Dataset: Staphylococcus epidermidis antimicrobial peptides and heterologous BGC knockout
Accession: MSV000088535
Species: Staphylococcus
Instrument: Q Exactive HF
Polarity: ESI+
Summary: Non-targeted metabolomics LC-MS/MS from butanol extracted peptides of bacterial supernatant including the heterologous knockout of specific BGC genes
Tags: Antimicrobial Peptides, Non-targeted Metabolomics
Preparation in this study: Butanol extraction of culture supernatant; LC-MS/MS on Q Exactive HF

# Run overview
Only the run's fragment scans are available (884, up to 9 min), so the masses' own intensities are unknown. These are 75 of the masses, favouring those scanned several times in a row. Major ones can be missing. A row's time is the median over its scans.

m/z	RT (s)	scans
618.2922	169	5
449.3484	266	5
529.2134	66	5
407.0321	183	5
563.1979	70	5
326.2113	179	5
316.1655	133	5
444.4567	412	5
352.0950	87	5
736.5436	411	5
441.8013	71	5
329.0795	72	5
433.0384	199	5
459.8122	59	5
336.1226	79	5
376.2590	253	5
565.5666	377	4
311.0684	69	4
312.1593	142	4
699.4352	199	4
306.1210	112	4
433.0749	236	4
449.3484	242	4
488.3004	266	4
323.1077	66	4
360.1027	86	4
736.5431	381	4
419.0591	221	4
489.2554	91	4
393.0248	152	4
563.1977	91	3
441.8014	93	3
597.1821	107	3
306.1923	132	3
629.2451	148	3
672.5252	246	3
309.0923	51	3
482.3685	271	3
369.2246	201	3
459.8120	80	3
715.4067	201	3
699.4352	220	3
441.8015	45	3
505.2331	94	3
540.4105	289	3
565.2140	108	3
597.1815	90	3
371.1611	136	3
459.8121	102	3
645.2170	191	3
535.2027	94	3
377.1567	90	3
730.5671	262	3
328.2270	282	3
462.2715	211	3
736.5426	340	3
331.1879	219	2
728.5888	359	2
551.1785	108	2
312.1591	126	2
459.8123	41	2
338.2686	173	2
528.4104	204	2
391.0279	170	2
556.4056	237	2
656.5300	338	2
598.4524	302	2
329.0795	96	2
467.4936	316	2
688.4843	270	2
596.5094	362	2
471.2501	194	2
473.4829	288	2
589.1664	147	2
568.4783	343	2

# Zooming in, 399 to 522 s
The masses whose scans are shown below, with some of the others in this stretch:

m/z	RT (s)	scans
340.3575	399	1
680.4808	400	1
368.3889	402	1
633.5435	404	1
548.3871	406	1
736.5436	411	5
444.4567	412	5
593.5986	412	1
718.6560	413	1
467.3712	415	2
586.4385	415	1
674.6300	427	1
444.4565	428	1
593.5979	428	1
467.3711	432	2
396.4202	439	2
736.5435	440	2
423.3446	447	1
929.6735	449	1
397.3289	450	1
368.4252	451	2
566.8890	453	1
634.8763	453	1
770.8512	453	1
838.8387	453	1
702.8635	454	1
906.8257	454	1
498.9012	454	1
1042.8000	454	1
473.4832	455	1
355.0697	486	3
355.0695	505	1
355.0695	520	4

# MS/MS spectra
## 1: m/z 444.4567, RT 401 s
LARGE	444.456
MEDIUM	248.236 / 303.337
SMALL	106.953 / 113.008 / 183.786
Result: Tentative composition C31H58N+. A better scan would help confirm this.

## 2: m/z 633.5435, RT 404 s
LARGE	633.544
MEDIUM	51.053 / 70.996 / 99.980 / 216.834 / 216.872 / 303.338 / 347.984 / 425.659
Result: Reads as inorganic or metal-containing ion.

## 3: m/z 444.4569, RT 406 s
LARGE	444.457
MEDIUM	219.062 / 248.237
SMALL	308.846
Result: Tentative composition C31H58N+.

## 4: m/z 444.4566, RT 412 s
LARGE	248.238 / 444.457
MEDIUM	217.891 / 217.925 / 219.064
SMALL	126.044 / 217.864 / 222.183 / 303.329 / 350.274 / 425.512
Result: Tentative composition C31H58N+.

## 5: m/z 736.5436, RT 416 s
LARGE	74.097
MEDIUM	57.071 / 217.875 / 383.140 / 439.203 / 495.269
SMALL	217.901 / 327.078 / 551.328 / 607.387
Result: Fragments with one fitting formula: 74.097 C4H12N+, 57.071 C4H9+.

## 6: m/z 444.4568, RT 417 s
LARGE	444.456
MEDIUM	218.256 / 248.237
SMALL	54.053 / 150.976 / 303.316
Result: Ion formula C31H58N+; adduct and structure open.

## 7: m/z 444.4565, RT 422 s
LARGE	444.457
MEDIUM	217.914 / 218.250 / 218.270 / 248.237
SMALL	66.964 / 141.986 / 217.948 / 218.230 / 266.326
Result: Tentative composition C31H58N+.

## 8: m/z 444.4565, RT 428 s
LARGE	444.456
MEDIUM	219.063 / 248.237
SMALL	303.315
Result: Ion formula C31H58N+; adduct and structure open.

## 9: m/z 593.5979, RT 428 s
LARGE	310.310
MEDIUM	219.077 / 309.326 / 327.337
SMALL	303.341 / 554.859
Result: Ion formula C38H77N2O2+; adduct and structure open.

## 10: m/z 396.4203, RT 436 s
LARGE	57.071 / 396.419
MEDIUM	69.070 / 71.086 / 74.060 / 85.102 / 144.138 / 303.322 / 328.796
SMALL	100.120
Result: Fragments with one fitting formula: 85.102 C6H13+, 74.060 C3H8NO+, 71.086 C5H11+, 69.070 C5H9+.

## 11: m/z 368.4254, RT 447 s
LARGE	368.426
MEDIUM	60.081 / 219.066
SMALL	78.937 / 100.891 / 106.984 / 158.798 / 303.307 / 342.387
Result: Tentative composition C25H54N+. A better scan would help confirm this.

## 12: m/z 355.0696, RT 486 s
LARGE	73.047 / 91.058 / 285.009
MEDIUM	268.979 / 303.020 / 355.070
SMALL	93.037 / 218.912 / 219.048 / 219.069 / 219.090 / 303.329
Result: Reads as siloxane background ion.

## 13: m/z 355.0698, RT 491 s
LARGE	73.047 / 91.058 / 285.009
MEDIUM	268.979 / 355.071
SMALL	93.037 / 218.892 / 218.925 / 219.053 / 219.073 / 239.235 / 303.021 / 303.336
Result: Reads as siloxane background ion.

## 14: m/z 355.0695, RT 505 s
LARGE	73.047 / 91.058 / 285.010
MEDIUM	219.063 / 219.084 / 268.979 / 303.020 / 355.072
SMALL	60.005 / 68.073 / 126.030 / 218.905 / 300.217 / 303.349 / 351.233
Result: Reads as siloxane background ion.

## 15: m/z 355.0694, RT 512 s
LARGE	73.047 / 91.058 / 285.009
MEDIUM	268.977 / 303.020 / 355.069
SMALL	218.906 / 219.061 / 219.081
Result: Reads as siloxane background ion.

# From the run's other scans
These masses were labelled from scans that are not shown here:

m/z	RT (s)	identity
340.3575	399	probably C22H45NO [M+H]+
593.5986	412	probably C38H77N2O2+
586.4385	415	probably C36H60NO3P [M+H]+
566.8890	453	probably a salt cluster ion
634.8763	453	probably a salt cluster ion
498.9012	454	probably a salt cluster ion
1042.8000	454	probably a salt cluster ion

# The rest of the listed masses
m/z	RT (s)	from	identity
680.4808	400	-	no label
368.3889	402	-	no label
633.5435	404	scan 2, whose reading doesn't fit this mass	no label
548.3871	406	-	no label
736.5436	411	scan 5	no label
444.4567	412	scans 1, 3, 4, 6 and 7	tentatively C31H58N+
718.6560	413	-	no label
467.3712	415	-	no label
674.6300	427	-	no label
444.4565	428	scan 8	probably C31H58N+
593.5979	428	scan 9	probably C38H77N2O2+
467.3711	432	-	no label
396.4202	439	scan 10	no label
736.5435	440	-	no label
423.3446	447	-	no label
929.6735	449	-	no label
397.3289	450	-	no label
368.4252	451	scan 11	tentatively C25H54N+
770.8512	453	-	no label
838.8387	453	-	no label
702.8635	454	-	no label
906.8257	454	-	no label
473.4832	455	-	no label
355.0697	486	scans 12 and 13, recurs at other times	probably a siloxane background ion (perhaps background, or a peak's tail)
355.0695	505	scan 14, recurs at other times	probably a siloxane background ion (perhaps background, or a peak's tail)
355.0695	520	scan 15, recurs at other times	probably a siloxane background ion (perhaps background, or a peak's tail)